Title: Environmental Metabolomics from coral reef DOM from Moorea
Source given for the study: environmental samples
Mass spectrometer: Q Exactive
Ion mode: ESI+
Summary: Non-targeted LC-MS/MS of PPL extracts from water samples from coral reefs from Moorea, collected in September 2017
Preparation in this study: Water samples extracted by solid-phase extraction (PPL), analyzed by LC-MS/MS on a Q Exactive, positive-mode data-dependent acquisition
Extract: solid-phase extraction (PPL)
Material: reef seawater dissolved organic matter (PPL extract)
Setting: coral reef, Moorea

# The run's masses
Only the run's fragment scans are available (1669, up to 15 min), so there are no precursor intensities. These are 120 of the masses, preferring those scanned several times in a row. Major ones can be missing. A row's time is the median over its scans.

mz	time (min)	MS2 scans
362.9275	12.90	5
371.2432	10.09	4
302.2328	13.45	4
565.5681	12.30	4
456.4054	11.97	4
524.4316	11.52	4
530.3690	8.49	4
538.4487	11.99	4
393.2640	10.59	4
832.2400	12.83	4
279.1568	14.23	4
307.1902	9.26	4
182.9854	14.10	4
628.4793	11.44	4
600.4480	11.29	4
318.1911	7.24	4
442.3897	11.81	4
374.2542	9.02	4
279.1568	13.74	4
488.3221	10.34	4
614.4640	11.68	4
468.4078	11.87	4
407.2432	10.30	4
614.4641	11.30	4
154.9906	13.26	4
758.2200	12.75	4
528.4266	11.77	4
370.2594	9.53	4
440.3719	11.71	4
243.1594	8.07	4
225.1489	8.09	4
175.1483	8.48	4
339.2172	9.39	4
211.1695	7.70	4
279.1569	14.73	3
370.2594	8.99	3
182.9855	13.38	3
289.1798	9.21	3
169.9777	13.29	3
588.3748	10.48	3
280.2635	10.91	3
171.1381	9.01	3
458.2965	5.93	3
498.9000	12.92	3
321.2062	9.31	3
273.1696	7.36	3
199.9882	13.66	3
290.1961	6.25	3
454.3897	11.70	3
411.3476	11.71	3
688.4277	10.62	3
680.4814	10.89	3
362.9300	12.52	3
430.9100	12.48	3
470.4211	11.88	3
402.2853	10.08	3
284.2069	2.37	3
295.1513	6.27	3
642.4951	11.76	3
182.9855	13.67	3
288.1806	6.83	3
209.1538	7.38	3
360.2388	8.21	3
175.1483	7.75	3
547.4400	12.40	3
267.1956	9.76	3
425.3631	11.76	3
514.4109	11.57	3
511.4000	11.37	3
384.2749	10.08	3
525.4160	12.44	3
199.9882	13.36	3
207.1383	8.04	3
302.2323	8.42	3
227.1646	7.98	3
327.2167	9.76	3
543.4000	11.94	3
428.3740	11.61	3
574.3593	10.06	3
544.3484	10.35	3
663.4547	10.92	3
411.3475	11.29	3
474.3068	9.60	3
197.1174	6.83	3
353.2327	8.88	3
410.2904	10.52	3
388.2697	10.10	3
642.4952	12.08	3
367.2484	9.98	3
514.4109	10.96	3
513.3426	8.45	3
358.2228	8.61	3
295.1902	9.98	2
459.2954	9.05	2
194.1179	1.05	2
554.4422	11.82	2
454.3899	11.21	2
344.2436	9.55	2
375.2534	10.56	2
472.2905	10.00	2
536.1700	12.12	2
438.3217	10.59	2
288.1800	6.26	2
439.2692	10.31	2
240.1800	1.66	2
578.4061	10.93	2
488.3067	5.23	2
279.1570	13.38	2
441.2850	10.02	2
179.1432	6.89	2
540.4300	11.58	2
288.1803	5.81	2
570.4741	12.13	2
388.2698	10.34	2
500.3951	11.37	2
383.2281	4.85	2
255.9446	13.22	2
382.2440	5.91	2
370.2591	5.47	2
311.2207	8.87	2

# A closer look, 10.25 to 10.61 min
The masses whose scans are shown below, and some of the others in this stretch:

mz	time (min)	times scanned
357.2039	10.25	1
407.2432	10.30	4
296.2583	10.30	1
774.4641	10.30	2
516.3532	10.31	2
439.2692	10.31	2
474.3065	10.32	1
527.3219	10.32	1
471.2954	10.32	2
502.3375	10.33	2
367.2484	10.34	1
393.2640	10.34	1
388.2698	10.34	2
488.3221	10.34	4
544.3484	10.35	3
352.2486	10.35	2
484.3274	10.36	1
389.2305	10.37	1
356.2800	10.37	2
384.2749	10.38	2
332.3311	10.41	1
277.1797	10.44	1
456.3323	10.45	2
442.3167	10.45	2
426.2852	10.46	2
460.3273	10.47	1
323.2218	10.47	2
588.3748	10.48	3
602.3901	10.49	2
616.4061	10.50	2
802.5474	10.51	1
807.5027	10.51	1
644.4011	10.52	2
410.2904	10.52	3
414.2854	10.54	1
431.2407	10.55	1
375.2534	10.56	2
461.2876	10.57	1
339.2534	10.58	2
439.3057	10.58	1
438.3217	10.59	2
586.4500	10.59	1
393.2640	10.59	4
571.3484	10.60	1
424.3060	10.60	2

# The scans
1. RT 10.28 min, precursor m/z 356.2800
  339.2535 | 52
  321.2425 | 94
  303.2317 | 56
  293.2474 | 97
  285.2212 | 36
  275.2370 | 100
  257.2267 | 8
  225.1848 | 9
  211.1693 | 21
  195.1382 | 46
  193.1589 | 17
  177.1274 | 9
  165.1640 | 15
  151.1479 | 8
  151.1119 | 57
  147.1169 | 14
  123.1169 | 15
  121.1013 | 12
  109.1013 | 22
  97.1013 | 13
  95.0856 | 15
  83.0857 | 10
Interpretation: Ion C20H38NO4+, likely [M+NH4]+ of C20H34O4; structure open. (p = 0.96).
Annotated peaks: 83.0857 C6H11+; 95.0856 C7H11+; 97.1013 C7H13+; 109.1013 C8H13+; 147.1169 C11H15+; 151.1479 C11H19+; 165.1640 C12H21+; 177.1274 C12H17O+; 193.1589 C13H21O+; 195.1382 C12H19O2+; 211.1693 C13H23O2+; 225.1848 C14H25O2+; 257.2267 C19H29+; 275.2370 C19H31O+; 285.2212 C20H29O+; 293.2474 C19H33O2+; 303.2317 C20H31O2+; 321.2425 C20H33O3+; 339.2535 C20H35O4+

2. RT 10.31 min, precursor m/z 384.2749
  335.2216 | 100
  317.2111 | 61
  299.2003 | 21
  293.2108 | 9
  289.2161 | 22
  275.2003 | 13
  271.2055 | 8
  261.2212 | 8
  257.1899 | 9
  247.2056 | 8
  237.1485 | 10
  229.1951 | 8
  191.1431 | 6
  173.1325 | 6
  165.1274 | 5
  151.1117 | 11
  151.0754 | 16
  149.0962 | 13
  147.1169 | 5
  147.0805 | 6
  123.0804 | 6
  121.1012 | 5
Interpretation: Ion formula C21H38NO5+; adduct and structure open. (p = 1.00).
Annotated peaks: 123.0804 C8H11O+; 147.0805 C10H11O+; 147.1169 C11H15+; 149.0962 C10H13O+; 151.0754 C9H11O2+; 165.1274 C11H17O+; 173.1325 C13H17+; 191.1431 C13H19O+; 237.1485 C14H21O3+; 247.2056 C17H27O+; 257.1899 C18H25O+; 261.2212 C18H29O+; 271.2055 C19H27O+; 275.2003 C18H27O2+; 289.2161 C19H29O2+; 293.2108 C18H29O3+; 299.2003 C20H27O2+; 317.2111 C20H29O3+; 335.2216 C20H31O4+

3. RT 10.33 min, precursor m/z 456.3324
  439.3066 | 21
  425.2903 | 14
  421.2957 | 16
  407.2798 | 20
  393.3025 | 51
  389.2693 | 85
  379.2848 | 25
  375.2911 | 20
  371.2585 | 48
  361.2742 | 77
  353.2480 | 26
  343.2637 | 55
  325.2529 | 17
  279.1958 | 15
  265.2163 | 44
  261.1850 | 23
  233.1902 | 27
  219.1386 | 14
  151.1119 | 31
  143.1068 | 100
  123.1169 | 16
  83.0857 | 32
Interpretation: Ion C25H46NO6+, likely [M+NH4]+ of C25H42O6; structure open. (p = 0.99).
Annotated peaks: 83.0857 C6H11+; 143.1068 C8H15O2+; 219.1386 C14H19O2+; 233.1902 C16H25O+; 265.2163 C17H29O2+; 279.1958 C17H27O3+; 325.2529 C23H33O+; 343.2637 C23H35O2+; 353.2480 C24H33O2+; 361.2742 C23H37O3+; 371.2585 C24H35O3+; 375.2911 C24H39O3+; 379.2848 C23H39O4+; 389.2693 C24H37O4+; 407.2798 C24H39O5+; 421.2957 C25H41O5+; 425.2903 C24H41O6+; 439.3066 C25H43O6+

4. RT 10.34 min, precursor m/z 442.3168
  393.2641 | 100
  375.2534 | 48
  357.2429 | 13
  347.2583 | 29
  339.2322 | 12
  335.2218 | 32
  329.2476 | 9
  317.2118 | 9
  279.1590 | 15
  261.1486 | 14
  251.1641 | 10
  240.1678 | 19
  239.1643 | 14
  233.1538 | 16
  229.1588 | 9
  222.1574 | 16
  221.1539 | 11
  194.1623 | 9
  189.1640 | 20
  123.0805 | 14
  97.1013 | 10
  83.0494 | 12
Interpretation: Ion C24H44NO6+, likely [M+NH4]+ of C24H40O6; structure open. (p = 0.94).
Annotated peaks: 83.0494 C5H7O+; 97.1013 C7H13+; 123.0805 C8H11O+; 189.1640 C14H21+; 221.1539 C14H21O2+; 229.1588 C16H21O+; 233.1538 C15H21O2+; 239.1643 C14H23O3+; 251.1641 C15H23O3+; 329.2476 C22H33O2+; 339.2322 C23H31O2+; 347.2583 C22H35O3+; 357.2429 C23H33O3+; 375.2534 C23H35O4+; 393.2641 C23H37O5+

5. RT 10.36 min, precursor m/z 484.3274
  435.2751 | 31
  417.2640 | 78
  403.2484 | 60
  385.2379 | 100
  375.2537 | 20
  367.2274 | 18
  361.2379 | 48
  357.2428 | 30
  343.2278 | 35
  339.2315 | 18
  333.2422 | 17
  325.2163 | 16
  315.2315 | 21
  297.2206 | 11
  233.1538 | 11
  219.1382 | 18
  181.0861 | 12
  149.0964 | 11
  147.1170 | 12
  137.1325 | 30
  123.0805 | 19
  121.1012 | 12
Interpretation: Tentative composition C26H46NO7+. (p = 0.88).
Annotated peaks: 123.0805 C8H11O+; 137.1325 C10H17+; 147.1170 C11H15+; 149.0964 C10H13O+; 181.0861 C10H13O3+; 219.1382 C14H19O2+; 233.1538 C15H21O2+; 333.2422 C21H33O3+; 339.2315 C23H31O2+; 357.2428 C23H33O3+; 367.2274 C24H31O3+; 375.2537 C23H35O4+; 385.2379 C24H33O4+; 403.2484 C24H35O5+; 417.2640 C25H37O5+; 435.2751 C25H39O6+

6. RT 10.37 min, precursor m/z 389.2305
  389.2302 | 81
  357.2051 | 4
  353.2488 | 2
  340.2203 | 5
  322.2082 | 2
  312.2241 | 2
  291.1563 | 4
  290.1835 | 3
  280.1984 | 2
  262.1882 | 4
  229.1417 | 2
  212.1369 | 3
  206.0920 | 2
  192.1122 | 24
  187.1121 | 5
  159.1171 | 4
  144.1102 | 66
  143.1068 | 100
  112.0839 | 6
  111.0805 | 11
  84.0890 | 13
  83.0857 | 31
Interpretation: Tentative composition C21H34NaO5+. (p = 0.76).
Annotated peaks: 83.0857 C6H11+; 111.0805 C7H11O+; 143.1068 C8H15O2+; 159.1171 C12H15+; 187.1121 C13H15O+; 389.2302 C21H34NaO5+ (precursor)

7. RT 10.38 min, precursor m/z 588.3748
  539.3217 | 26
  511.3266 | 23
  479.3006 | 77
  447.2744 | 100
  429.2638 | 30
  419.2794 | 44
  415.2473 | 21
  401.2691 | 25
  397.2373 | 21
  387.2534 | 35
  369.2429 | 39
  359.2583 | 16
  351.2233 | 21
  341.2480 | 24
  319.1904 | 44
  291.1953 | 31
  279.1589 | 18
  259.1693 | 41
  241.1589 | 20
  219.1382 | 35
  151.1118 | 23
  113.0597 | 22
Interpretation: Tentative composition C30H54NO10+. (p = 0.75).
Annotated peaks: 113.0597 C6H9O2+; 219.1382 C14H19O2+; 241.1589 C17H21O+; 259.1693 C17H23O2+; 279.1589 C16H23O4+; 291.1953 C18H27O3+; 319.1904 C19H27O4+; 479.3006 C27H43O7+; 511.3266 C28H47O8+; 539.3217 C29H47O9+

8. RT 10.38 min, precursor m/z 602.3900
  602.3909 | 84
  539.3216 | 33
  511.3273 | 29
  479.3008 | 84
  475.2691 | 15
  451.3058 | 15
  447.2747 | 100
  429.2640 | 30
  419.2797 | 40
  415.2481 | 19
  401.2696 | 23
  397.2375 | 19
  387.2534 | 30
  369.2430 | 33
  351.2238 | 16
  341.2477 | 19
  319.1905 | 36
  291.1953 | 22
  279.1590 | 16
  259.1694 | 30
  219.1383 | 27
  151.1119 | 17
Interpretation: Losses from the precursor: C3H9NO2 to 511.3273.

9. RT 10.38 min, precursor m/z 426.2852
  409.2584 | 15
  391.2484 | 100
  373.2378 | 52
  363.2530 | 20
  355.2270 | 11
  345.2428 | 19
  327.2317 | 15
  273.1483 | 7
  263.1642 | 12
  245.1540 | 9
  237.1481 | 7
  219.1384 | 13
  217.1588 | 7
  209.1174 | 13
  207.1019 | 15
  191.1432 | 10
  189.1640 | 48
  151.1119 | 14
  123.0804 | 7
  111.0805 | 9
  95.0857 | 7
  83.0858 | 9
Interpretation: Ion formula C23H40NO6+; adduct and structure open. (p = 1.00).
Annotated peaks: 83.0858 C6H11+; 95.0857 C7H11+; 111.0805 C7H11O+; 123.0804 C8H11O+; 189.1640 C14H21+; 191.1432 C13H19O+; 207.1019 C12H15O3+; 209.1174 C12H17O3+; 217.1588 C15H21O+; 219.1384 C14H19O2+; 237.1481 C14H21O3+; 263.1642 C16H23O3+; 327.2317 C22H31O2+; 345.2428 C22H33O3+; 355.2270 C23H31O3+; 363.2530 C22H35O4+; 373.2378 C23H33O4+; 391.2484 C23H35O5+; 409.2584 C23H37O6+

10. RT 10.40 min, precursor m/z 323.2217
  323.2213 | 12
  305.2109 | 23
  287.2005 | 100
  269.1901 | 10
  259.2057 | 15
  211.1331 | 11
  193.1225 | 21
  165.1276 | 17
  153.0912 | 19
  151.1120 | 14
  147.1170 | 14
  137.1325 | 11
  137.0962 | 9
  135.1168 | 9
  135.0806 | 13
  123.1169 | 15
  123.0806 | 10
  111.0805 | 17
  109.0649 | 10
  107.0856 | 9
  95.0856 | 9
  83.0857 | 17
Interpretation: Ion formula C19H31O4+; adduct and structure open. (p = 0.99).
Annotated peaks: 83.0857 C6H11+; 95.0856 C7H11+; 107.0856 C8H11+; 109.0649 C7H9O+; 111.0805 C7H11O+; 123.0806 C8H11O+; 135.0806 C9H11O+; 137.0962 C9H13O+; 137.1325 C10H17+; 147.1170 C11H15+; 153.0912 C9H13O2+; 165.1276 C11H17O+; 193.1225 C12H17O2+; 211.1331 C12H19O3+; 259.2057 C18H27O+; 269.1901 C19H25O+; 287.2005 C19H27O2+; 305.2109 C19H29O3+; 323.2213 C19H31O4+ (precursor)

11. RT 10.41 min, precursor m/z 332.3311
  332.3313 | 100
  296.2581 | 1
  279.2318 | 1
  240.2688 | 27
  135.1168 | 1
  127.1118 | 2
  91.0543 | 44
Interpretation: Tentatively Benzyl-dimethyl-tetradecylammonium, CCCCCCCCCCCCCC[N+](C)(C)Cc1ccccc1 or a related isomer (C23H42N, [M]+). (p = 0.62).
Annotated peaks: 91.0543 C7H7+; 240.2688 C16H34N+; 332.3313 C23H42N+ (precursor)

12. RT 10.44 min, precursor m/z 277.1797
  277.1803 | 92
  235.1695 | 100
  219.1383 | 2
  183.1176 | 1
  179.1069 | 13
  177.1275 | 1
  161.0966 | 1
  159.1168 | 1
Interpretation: Ion formula C17H25O3+; adduct and structure open. (p = 0.99).
Annotated peaks: 179.1069 C11H15O2+; 235.1695 C15H23O2+; 277.1803 C17H25O3+ (precursor)

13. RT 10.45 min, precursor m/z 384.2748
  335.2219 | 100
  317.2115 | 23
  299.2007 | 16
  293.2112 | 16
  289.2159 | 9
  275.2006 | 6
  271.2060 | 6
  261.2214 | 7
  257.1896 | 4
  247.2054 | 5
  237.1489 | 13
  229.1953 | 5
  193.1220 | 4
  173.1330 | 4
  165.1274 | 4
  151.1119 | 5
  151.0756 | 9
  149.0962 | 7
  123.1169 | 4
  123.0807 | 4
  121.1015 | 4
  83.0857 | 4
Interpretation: Ion C21H38NO5+, likely [M+NH4]+ of C21H34O5; structure open. (p = 0.94).
Annotated peaks: 123.0807 C8H11O+; 149.0962 C10H13O+; 151.0756 C9H11O2+; 165.1274 C11H17O+; 237.1489 C14H21O3+; 247.2054 C17H27O+; 261.2214 C18H29O+; 271.2060 C19H27O+; 275.2006 C18H27O2+; 289.2159 C19H29O2+; 293.2112 C18H29O3+; 299.2007 C20H27O2+; 317.2115 C20H29O3+; 335.2219 C20H31O4+

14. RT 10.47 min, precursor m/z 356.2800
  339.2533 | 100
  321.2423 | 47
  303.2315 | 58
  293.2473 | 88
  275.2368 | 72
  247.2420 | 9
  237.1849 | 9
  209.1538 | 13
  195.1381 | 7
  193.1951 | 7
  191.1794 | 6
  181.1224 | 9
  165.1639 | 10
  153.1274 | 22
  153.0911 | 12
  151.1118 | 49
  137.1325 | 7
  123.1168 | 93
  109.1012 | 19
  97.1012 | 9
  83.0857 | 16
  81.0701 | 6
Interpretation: Ion C20H38NO4+, likely [M+NH4]+ of C20H34O4; structure open. (p = 1.00).
Annotated peaks: 81.0701 C6H9+; 83.0857 C6H11+; 97.1012 C7H13+; 109.1012 C8H13+; 137.1325 C10H17+; 153.0911 C9H13O2+; 153.1274 C10H17O+; 165.1639 C12H21+; 181.1224 C11H17O2+; 191.1794 C14H23+; 193.1951 C14H25+; 195.1381 C12H19O2+; 209.1538 C13H21O2+; 237.1849 C15H25O2+; 247.2420 C18H31+; 275.2368 C19H31O+; 293.2473 C19H33O2+; 303.2315 C20H31O2+; 321.2423 C20H33O3+; 339.2533 C20H35O4+

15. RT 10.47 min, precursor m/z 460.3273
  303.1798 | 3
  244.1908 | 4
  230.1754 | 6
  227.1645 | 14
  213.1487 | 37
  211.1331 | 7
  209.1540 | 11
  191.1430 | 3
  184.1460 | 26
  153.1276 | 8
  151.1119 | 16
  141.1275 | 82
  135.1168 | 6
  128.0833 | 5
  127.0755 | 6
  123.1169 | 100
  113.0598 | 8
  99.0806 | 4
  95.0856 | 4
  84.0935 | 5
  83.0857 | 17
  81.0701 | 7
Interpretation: Tentative composition C24H46NO7+. (p = 0.61).
Annotated peaks: 81.0701 C6H9+; 83.0857 C6H11+; 113.0598 C6H9O2+; 127.0755 C7H11O2+; 141.1275 C9H17O+; 153.1276 C10H17O+; 209.1540 C13H21O2+; 211.1331 C12H19O3+; 213.1487 C12H21O3+; 227.1645 C13H23O3+; 230.1754 C12H24NO3+; 244.1908 C13H26NO3+

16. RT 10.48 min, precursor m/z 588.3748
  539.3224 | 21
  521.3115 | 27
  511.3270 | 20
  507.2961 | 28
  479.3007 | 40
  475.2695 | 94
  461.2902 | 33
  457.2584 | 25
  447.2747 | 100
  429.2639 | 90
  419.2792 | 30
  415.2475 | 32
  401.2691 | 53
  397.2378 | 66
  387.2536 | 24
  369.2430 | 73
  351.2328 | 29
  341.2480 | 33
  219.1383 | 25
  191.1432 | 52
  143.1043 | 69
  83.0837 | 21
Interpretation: Tentative composition C30H54NO10+. Some main peaks are unassigned, so the spectrum may be mixed.

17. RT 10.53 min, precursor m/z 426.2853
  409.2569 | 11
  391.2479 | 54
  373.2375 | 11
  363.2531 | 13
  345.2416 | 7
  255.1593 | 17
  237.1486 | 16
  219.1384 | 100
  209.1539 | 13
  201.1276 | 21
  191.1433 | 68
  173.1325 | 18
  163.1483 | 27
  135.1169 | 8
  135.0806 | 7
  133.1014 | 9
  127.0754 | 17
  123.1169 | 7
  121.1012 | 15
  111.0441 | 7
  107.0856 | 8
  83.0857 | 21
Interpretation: Ion formula C23H40NO6+; adduct and structure open. (p = 0.98).
Annotated peaks: 83.0857 C6H11+; 107.0856 C8H11+; 111.0441 C6H7O2+; 127.0754 C7H11O2+; 133.1014 C10H13+; 135.0806 C9H11O+; 163.1483 C12H19+; 173.1325 C13H17+; 191.1433 C13H19O+; 201.1276 C14H17O+; 209.1539 C13H21O2+; 219.1384 C14H19O2+; 237.1486 C14H21O3+; 255.1593 C14H23O4+; 345.2416 C22H33O3+; 363.2531 C22H35O4+; 373.2375 C23H33O4+; 391.2479 C23H35O5+

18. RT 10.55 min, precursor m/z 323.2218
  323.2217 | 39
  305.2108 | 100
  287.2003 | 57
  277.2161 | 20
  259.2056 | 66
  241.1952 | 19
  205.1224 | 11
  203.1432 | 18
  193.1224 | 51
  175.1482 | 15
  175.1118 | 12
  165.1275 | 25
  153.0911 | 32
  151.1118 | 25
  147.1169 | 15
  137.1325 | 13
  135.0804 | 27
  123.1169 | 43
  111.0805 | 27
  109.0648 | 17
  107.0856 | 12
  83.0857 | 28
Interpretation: Ion formula C19H31O4+; adduct and structure open. (p = 0.99).
Annotated peaks: 83.0857 C6H11+; 107.0856 C8H11+; 109.0648 C7H9O+; 111.0805 C7H11O+; 135.0804 C9H11O+; 137.1325 C10H17+; 147.1169 C11H15+; 153.0911 C9H13O2+; 165.1275 C11H17O+; 175.1118 C12H15O+; 175.1482 C13H19+; 193.1224 C12H17O2+; 203.1432 C14H19O+; 205.1224 C13H17O2+; 241.1952 C18H25+; 259.2056 C18H27O+; 277.2161 C18H29O2+; 287.2003 C19H27O2+; 305.2108 C19H29O3+; 323.2217 C19H31O4+ (precursor)

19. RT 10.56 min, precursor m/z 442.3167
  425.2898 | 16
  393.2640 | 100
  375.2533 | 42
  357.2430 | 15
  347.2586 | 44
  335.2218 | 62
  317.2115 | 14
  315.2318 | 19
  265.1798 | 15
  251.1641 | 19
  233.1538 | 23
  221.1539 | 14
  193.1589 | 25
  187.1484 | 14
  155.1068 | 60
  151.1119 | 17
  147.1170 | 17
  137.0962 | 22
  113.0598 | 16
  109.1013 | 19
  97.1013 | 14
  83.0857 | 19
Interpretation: Ion C24H44NO6+, likely [M+NH4]+ of C24H40O6; structure open. (p = 0.94).
Annotated peaks: 83.0857 C6H11+; 97.1013 C7H13+; 109.1013 C8H13+; 113.0598 C6H9O2+; 137.0962 C9H13O+; 147.1170 C11H15+; 155.1068 C9H15O2+; 187.1484 C14H19+; 193.1589 C13H21O+; 221.1539 C14H21O2+; 233.1538 C15H21O2+; 251.1641 C15H23O3+; 265.1798 C16H25O3+; 315.2318 C21H31O2+; 347.2586 C22H35O3+; 357.2430 C23H33O3+; 375.2533 C23H35O4+; 393.2640 C23H37O5+; 425.2898 C24H41O6+

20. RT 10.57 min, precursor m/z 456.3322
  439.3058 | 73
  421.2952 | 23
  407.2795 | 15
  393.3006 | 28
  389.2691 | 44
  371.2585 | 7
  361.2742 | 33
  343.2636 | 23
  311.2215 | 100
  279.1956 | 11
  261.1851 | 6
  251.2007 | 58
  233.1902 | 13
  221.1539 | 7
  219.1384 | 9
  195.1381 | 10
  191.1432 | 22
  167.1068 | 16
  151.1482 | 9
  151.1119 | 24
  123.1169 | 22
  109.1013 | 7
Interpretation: Ion C25H46NO6+, likely [M+NH4]+ of C25H42O6; structure open. (p = 0.96).
Annotated peaks: 109.1013 C8H13+; 151.1482 C11H19+; 167.1068 C10H15O2+; 191.1432 C13H19O+; 195.1381 C12H19O2+; 219.1384 C14H19O2+; 221.1539 C14H21O2+; 233.1902 C16H25O+; 251.2007 C16H27O2+; 279.1956 C17H27O3+; 311.2215 C18H31O4+; 343.2636 C23H35O2+; 361.2742 C23H37O3+; 371.2585 C24H35O3+; 389.2691 C24H37O4+; 393.3006 C24H41O4+; 407.2795 C24H39O5+; 421.2952 C25H41O5+; 439.3058 C25H43O6+

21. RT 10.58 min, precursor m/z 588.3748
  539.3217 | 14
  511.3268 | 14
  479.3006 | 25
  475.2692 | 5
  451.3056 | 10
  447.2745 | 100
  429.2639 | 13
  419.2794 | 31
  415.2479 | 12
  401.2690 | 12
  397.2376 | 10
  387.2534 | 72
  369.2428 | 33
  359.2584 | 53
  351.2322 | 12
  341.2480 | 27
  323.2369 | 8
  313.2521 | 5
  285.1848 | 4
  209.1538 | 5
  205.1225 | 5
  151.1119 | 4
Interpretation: Ion C30H54NO10+, likely [M+NH4]+ of C30H50O10; structure open. Some main peaks are unassigned, so the spectrum may be mixed.

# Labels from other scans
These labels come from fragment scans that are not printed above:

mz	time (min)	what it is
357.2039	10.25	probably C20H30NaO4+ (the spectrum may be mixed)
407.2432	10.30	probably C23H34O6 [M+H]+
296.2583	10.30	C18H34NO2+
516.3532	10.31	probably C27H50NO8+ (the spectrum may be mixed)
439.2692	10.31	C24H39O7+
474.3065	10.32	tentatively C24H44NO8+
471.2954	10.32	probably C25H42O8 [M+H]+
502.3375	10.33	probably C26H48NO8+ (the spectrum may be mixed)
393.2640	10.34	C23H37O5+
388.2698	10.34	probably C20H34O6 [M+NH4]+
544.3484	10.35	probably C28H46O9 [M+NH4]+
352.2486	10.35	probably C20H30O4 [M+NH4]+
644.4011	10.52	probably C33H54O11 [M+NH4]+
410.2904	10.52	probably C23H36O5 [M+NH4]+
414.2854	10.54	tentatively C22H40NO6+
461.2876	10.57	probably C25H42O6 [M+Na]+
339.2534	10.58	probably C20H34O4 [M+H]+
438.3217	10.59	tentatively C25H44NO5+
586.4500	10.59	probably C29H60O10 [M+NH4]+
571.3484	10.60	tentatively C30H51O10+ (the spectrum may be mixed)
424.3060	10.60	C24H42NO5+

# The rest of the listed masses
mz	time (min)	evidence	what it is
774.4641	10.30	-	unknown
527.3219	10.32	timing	probably [M+H]+ of the molecule that gives 544.3484 (C28H46O9)
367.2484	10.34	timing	probably [M+H]+ of the molecule that gives 384.2749 (C21H34O5)
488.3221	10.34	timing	probably [M+NH4]+ of the molecule that gives 471.2954 (C25H42O8)
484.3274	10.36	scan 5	tentatively C26H46NO7+
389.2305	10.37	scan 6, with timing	probably [M+Na]+ of the molecule that gives 384.2749 (C21H34O5)
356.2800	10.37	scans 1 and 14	probably C20H34O4 [M+NH4]+
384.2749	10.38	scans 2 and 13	probably C21H34O5 [M+NH4]+
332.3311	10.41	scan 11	tentatively Benzyl-dimethyl-tetradecylammonium or an isomer, C23H42N [M]+, usually a lab contaminant
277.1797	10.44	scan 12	C17H25O3+
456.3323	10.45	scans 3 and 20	probably C25H42O6 [M+NH4]+
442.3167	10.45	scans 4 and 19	probably C24H40O6 [M+NH4]+
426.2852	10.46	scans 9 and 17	C23H40NO6+
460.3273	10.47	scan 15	tentatively C24H46NO7+
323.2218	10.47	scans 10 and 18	C19H31O4+
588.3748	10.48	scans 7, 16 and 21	probably C30H50O10 [M+NH4]+ (the spectrum may be mixed)
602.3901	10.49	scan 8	unknown
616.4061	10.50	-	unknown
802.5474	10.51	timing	probably [2M+NH4]+ of the molecule that gives 410.2904 (C23H36O5)
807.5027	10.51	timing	probably [2M+Na]+ of the molecule that gives 410.2904 (C23H36O5)
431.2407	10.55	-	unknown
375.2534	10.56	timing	probably [M+H-H2O]+ of the molecule that gives 410.2904 (C23H36O5)
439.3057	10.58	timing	probably [M+H]+ of the molecule that gives 461.2876 (C25H42O6)
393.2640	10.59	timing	probably [M+H]+ of the molecule that gives 410.2904 (C23H36O5)

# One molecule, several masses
- At 10.32 min, 2 masses probably come from one molecule, C25H42O8: 471.2954 [M+H]+ and 488.3221 [M+NH4]+.
- At 10.35 min, 2 masses probably come from one molecule, C28H46O9: 544.3484 [M+NH4]+ and 527.3219 [M+H]+.
- At 10.38 min, 3 masses probably come from one molecule, C21H34O5: 384.2749 [M+NH4]+, 367.2484 [M+H]+ and 389.2305 [M+Na]+.
- At 10.52 min, 5 masses probably come from one molecule, C23H36O5: 410.2904 [M+NH4]+, 393.2640 [M+H]+, 375.2534 [M+H-H2O]+, 807.5027 [2M+Na]+ and 802.5474 [2M+NH4]+.
- At 10.57 min, 2 masses probably come from one molecule, C25H42O6: 461.2876 [M+Na]+ and 439.3057 [M+H]+.